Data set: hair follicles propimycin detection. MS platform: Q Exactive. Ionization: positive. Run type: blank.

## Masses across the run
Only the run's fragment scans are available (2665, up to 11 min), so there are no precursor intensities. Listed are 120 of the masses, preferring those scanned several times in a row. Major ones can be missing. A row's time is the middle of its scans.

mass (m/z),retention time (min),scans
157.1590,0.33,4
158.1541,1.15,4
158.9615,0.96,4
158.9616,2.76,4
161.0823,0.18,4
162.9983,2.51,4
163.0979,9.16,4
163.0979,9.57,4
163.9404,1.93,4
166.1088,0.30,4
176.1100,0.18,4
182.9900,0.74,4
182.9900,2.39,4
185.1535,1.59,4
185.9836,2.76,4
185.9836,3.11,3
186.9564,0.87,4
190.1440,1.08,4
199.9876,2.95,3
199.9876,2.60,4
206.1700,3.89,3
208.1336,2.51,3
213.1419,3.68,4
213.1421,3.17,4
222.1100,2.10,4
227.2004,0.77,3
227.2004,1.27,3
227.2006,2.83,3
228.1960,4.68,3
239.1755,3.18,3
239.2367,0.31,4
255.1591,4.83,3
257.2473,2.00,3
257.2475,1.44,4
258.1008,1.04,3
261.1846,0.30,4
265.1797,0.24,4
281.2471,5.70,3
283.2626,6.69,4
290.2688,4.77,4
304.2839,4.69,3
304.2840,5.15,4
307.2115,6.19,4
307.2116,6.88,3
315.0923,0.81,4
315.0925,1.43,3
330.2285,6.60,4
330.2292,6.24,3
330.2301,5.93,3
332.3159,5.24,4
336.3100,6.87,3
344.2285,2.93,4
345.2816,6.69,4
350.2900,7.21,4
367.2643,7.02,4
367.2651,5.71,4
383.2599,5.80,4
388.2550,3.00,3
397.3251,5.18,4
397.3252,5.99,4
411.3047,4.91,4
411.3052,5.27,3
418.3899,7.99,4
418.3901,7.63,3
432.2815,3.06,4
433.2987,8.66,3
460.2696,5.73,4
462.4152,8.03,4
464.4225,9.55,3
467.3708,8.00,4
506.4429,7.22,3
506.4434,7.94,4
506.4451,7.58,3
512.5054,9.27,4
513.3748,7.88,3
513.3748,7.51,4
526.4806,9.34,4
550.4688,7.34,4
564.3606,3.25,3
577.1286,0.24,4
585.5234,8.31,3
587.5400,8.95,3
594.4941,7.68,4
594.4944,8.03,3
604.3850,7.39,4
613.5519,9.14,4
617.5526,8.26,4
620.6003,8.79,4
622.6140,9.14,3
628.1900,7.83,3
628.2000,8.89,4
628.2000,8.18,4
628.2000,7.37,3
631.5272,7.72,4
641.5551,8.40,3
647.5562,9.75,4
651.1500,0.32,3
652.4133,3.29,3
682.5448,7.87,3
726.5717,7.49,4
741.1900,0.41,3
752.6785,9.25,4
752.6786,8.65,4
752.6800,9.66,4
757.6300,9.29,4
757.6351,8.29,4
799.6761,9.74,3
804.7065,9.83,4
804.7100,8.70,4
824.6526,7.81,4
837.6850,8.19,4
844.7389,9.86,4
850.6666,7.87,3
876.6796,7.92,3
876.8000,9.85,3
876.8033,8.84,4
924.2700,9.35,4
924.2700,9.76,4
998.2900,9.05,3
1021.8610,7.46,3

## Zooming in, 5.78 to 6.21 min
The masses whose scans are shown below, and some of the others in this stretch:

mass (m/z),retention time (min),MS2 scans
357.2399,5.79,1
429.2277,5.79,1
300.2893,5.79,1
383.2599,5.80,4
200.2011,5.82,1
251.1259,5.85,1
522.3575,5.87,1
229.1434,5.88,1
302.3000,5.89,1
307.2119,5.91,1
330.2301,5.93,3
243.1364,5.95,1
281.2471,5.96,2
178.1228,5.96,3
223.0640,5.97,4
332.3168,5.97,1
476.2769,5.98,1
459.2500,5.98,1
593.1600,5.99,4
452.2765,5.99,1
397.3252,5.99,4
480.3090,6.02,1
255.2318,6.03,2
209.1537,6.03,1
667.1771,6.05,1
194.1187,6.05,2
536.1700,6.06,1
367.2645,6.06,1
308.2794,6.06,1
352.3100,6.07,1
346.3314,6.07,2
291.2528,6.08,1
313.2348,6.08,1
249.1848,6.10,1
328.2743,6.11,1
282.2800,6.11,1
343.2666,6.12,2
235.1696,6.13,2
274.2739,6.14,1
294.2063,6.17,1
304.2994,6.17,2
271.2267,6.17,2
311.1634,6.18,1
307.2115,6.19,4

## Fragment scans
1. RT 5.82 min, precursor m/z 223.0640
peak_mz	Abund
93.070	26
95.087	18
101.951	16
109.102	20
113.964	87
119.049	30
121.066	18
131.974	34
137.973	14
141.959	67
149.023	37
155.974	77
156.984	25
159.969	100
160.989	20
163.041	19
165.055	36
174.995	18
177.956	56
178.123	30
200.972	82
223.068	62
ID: Precursor loses C2H4O2 to 163.041. Low-mass fragments fit 95.087 C7H11+. No formula scored well. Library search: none.

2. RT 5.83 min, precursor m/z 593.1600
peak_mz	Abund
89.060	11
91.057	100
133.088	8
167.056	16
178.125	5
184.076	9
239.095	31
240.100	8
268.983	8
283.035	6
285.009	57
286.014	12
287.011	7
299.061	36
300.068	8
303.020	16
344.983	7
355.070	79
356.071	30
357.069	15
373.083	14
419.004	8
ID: Likely siloxane background ion.

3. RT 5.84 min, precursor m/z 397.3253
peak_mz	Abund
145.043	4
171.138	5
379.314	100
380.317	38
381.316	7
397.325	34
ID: Precursor loses H2O to 379.314. Candidate ion formulas, none certain: C26H41N2O+, score 0.25. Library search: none.

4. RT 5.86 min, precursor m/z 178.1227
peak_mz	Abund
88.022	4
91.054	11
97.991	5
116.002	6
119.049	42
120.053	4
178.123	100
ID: The ion is C11H16NO+.
Fragment ions:
  91.054: C7H7+ loss of C4H9NO
  119.049: C8H7O+ loss of C3H9N
  178.123: precursor

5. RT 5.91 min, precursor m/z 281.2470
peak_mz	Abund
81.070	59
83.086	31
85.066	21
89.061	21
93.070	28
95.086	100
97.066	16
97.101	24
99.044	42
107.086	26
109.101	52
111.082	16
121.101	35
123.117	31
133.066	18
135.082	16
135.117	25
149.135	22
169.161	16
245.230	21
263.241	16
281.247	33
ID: The ion is C18H33O2+.
Fragment ions:
  81.070: C6H9+
  83.086: C6H11+
  85.066: C5H9O+
  93.070: C7H9+
  95.086: C7H11+
  97.066: C6H9O+
  97.101: C7H13+
  99.044: C5H7O2+
  107.086: C8H11+
  109.101: C8H13+
  111.082: C7H11O+
  121.101: C9H13+
  123.117: C9H15+
  135.082: C9H11O+
  135.117: C10H15+
  281.247: precursor

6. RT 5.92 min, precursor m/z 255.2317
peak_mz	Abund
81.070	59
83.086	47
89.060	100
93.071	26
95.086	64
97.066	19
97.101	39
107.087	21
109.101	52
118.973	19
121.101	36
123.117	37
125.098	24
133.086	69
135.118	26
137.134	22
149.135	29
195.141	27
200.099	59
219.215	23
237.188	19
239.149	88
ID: The ion is C16H31O2+.
Fragment ions:
  81.070: C6H9+
  83.086: C6H11+
  93.071: C7H9+
  95.086: C7H11+
  97.066: C6H9O+
  97.101: C7H13+
  107.087: C8H11+
  109.101: C8H13+
  121.101: C9H13+
  123.117: C9H15+
  125.098: C8H13O+
  135.118: C10H15+
  137.134: C10H17+

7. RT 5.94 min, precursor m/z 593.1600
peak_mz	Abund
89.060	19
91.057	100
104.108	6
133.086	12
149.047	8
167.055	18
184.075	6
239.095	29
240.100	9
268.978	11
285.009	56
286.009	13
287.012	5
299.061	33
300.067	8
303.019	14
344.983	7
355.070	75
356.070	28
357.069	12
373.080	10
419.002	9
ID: Likely siloxane background ion.

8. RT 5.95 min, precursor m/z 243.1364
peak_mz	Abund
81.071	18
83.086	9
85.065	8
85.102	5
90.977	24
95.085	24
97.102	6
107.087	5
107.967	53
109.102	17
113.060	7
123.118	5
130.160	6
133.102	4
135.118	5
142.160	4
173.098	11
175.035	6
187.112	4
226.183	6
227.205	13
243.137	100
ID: Tentative composition C11H19N2O4+. The call may need more than this one scan.

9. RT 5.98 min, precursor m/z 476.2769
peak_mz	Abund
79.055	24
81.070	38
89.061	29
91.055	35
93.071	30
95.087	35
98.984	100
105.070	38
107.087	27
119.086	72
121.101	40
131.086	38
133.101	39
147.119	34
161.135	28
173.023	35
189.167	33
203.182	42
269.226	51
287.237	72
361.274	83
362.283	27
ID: Tentative composition C23H43NO7P+. This ion alone may not settle the call.
Fragment ions:
  79.055: C6H7+
  81.070: C6H9+
  89.061: C4H9O2+
  91.055: C7H7+
  93.071: C7H9+
  95.087: C7H11+
  98.984: H4O4P+
  105.070: C8H9+
  107.087: C8H11+
  119.086: C9H11+
  121.101: C9H13+
  131.086: C10H11+
  133.101: C10H13+
  269.226: C20H29+
  287.237: C20H31O+
  362.283: C19H41NO3P+

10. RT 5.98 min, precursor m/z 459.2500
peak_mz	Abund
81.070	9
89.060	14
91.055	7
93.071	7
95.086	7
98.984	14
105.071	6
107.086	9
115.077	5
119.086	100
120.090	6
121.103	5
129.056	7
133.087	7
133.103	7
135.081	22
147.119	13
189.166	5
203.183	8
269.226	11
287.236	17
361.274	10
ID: Probably LPA 20:4, C23H39O7P, as [M+H]+.
Fragment ions:
  81.070: C6H9+
  89.060: C4H9O2+
  91.055: C7H7+
  93.071: C7H9+
  95.086: C7H11+
  98.984: H4O4P+
  105.071: C8H9+
  107.086: C8H11+
  115.077: C6H11O2+
  119.086: C9H11+
  121.103: C9H13+
  129.056: C6H9O3+
  133.087: C6H13O3+
  133.103: C10H13+
  135.081: C9H11O+
  269.226: C20H29+
  287.236: C20H31O+
  361.274: C23H37O3+ loss of H3PO4

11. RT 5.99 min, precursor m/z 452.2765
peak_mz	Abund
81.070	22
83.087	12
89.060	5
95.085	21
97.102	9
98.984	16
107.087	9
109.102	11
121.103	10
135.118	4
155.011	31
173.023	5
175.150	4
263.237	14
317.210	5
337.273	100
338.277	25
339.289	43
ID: The ion is C21H43NO7P+.
Fragment ions:
  81.070: C6H9+
  83.087: C6H11+
  89.060: C4H9O2+
  95.085: C7H11+
  97.102: C7H13+
  98.984: H4O4P+
  107.087: C8H11+
  109.102: C8H13+
  121.103: C9H13+
  135.118: C10H15+
  155.011: C3H8O5P+
  175.150: C13H19+
  263.237: C18H31O+
  317.210: C20H29O3+

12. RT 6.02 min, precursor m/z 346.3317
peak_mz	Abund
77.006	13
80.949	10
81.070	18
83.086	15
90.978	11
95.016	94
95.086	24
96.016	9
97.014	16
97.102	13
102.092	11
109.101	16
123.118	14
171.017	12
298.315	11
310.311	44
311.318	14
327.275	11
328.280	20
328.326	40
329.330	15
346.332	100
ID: Tentative composition C20H44NO3+. A better scan would help confirm this.

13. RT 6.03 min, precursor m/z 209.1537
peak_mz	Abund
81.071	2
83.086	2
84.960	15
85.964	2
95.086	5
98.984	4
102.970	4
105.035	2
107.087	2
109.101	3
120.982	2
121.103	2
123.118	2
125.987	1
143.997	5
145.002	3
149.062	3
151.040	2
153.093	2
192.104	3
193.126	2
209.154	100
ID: Likely formula C13H20O2 ([M+H]+, ion C13H21O2+).

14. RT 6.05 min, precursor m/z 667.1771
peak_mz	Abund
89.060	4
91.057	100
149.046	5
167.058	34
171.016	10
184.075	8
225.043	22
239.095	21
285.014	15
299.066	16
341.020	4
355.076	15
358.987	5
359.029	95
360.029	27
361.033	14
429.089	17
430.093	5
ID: Likely siloxane background ion.

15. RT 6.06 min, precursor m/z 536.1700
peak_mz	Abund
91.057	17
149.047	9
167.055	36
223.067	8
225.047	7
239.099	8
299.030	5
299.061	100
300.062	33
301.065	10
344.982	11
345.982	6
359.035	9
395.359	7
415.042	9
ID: Likely siloxane background ion.

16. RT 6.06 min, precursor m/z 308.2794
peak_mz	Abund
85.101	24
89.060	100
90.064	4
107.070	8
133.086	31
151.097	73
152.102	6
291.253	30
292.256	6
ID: Tentatively 2-[2-(2-decoxyethoxy)ethoxy]ethanol, CCCCCCCCCCOCCOCCOCCO or a related isomer (C16H34O4, [M+NH4]+). Likely class: Organooxygen compounds.
Fragment ions:
  85.101: C6H13+
  107.070: C4H11O3+
  151.097: C6H15O4+
  291.253: C16H35O4+ loss of NH3

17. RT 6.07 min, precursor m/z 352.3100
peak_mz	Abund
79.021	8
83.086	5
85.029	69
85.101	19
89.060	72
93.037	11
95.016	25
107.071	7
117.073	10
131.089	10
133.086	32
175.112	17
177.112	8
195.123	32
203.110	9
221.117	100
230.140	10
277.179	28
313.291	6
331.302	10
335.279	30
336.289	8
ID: Low-mass fragments fit 89.060 C4H9O2+, 85.101 C6H13+. Commonly read as 89.060 (polyethylene glycol unit), though other structures fit. No formula scored well. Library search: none.

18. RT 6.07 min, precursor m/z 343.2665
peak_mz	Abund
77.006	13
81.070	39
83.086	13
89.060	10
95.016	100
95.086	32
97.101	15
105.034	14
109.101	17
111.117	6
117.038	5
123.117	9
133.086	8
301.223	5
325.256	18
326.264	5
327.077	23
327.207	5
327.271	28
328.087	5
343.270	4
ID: Likely formula C20H38O2S ([M+H]+, ion C20H39O2S+).
Fragment ions:
  77.006: C2H5OS+
  81.070: C6H9+
  83.086: C6H11+
  95.016: C2H7O2S+
  95.086: C7H11+
  97.101: C7H13+
  109.101: C8H13+
  111.117: C8H15+
  117.038: C5H9OS+
  123.117: C9H15+
  325.256: C20H37OS+ loss of H2O
  343.270: precursor

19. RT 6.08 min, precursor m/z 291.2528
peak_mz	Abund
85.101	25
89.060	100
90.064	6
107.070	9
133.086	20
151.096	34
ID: Comes out with scan 16, and the two masses fit one molecule, C16H34O4, as [M+NH4]+ there and [M+H]+ here. So this ion is probably C16H35O4+.
Fragment ions:
  85.101: C6H13+
  107.070: C4H11O3+
  151.096: C6H15O4+

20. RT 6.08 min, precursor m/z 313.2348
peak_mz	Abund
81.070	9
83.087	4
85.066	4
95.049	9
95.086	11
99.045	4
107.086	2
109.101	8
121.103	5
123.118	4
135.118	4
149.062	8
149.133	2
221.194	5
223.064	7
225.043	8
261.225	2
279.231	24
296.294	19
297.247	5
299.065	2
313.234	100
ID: Elutes with scan 16, and together they fit one molecule, C16H34O4, as [M+NH4]+ there and [M+Na]+ here. From this scan alone: Tentative composition C18H33O4+. This ion alone may not settle the call.

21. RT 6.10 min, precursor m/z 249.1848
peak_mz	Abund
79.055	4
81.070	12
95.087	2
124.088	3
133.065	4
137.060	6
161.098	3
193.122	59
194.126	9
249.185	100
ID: Likely formula C16H24O2 ([M+H]+, ion C16H25O2+).
Structure candidates for C16H24O2 [M+H]+, most likely first:
  35% 3',5'-Bis(tert-butyl)-4'-hydroxyacetophenone, CC(=O)c1cc(C(C)(C)C)c(O)c(C(C)(C)C)c1
  65% something else
Fragment ions:
  79.055: C6H7+
  81.070: C6H9+
  95.087: C7H11+
  133.065: C9H9O+
  137.060: C8H9O2+
  193.122: C12H17O2+ loss of C4H8
  249.185: precursor

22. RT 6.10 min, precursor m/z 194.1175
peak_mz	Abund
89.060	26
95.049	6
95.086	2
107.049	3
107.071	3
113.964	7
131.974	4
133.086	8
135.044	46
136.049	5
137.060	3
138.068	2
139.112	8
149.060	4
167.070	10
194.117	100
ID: Tentative composition C11H16NO2+.
Fragment ions:
  95.049: C6H7O+ loss of C5H9NO
  95.086: C7H11+ loss of C4H5NO2
  107.049: C7H7O+ loss of C4H9NO
  135.044: C8H7O2+ loss of C3H9N
  137.060: C8H9O2+ loss of C3H7N
  139.112: C9H15O+ loss of C2HNO
  149.060: C9H9O2+ loss of C2H7N
  194.117: precursor

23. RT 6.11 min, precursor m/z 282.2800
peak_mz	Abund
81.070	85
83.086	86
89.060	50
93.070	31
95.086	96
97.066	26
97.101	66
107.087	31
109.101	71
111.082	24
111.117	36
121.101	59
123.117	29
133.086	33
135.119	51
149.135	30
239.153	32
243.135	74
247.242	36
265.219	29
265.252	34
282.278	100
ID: The ion is C18H36NO+.
Fragment ions:
  81.070: C6H9+
  83.086: C6H11+
  93.070: C7H9+
  95.086: C7H11+
  97.066: C6H9O+
  97.101: C7H13+
  107.087: C8H11+
  109.101: C8H13+
  111.082: C7H11O+
  111.117: C8H15+
  121.101: C9H13+
  123.117: C9H15+
  135.119: C10H15+
  247.242: C18H31+ loss of H2O + NH3
  265.252: C18H33O+ loss of NH3
  282.278: precursor

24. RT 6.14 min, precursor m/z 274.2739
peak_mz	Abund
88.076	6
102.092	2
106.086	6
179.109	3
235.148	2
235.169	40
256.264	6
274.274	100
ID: The ion is C16H36NO2+.

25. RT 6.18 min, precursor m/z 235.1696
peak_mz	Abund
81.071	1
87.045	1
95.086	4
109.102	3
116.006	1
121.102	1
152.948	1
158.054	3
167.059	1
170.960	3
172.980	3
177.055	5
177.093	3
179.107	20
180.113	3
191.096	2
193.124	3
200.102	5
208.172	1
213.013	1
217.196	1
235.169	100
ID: Tentative composition C15H23O2+.
Fragment ions:
  81.071: C6H9+
  87.045: C4H7O2+
  95.086: C7H11+
  109.102: C8H13+
  121.102: C9H13+
  179.107: C11H15O2+ loss of C4H8
  193.124: C12H17O2+ loss of C3H6
  235.169: precursor

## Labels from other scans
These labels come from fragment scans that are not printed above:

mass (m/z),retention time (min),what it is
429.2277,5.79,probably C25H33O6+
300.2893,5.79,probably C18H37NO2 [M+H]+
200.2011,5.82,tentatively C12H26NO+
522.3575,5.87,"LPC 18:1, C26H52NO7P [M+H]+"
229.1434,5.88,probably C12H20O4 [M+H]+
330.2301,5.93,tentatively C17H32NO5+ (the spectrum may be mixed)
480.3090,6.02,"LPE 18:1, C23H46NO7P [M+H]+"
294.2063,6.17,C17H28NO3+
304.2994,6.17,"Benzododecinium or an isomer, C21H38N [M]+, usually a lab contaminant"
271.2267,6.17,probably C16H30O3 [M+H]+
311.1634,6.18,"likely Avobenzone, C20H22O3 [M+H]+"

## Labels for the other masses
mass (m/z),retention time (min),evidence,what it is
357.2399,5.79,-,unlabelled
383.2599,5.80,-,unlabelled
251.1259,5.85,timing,probably [M+Na]+ of the molecule that gives 229.1434 (C12H20O4)
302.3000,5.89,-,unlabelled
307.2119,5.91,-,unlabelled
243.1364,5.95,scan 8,tentatively C11H19N2O4+
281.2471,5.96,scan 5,C18H33O2+
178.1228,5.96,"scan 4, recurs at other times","C11H16NO+ (perhaps background, or a peak's tail)"
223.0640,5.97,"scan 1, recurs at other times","unlabelled (perhaps background, or a peak's tail)"
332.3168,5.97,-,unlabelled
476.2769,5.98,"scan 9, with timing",probably [M+NH4]+ of the molecule that gives 459.2500 (likely LPA 20:4)
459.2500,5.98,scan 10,"likely LPA 20:4, C23H39O7P [M+H]+"
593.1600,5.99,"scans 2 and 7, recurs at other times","probably a siloxane background ion (perhaps background, or a peak's tail)"
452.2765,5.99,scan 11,C21H43NO7P+
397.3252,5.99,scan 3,unlabelled
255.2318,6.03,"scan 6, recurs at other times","C16H31O2+ (perhaps background, or a peak's tail)"
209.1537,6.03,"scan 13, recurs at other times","probably C13H20O2 [M+H]+ (perhaps background, or a peak's tail)"
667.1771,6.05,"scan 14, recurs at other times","probably a siloxane background ion (perhaps background, or a peak's tail)"
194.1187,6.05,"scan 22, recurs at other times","tentatively C11H16NO2+ (perhaps background, or a peak's tail)"
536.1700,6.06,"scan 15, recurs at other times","probably a siloxane background ion (perhaps background, or a peak's tail)"
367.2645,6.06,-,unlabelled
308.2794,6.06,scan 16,"tentatively 2-[2-(2-decoxyethoxy)ethoxy]ethanol or an isomer, C16H34O4 [M+NH4]+, usually a lab contaminant"
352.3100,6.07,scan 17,unlabelled
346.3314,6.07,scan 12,tentatively C20H44NO3+
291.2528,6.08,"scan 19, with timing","probably [M+H]+ of the molecule that gives 308.2794 (tentatively 2-[2-(2-decoxyethoxy)ethoxy]ethanol or an isomer), usually a lab contaminant"
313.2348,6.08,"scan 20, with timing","tentatively C18H33O4+, though it may just be [M+Na]+ of the molecule that gives 308.2794 (tentatively 2-[2-(2-decoxyethoxy)ethoxy]ethanol or an isomer), usually a lab contaminant"
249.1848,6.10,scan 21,probably C16H24O2 [M+H]+
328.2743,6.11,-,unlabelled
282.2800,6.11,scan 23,C18H36NO+
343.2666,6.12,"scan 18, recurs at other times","probably C20H38O2S [M+H]+ (perhaps background, or a peak's tail)"
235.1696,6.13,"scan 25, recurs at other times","tentatively C15H23O2+ (perhaps background, or a peak's tail)"
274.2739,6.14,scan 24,probably C16H36NO2+
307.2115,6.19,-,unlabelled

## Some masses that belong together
- At 5.88 min, 2 masses probably come from one molecule, C12H20O4: 229.1434 [M+H]+ and 251.1259 [M+Na]+.
- At 5.98 min, 2 masses probably come from one molecule, likely LPA 20:4 (C23H39O7P): 459.2500 [M+H]+ and 476.2769 [M+NH4]+.
- At 6.06 min, 2 masses probably come from one molecule, tentatively 2-[2-(2-decoxyethoxy)ethoxy]ethanol or an isomer (C16H34O4), usually a lab contaminant: 308.2794 [M+NH4]+ and 291.2528 [M+H]+.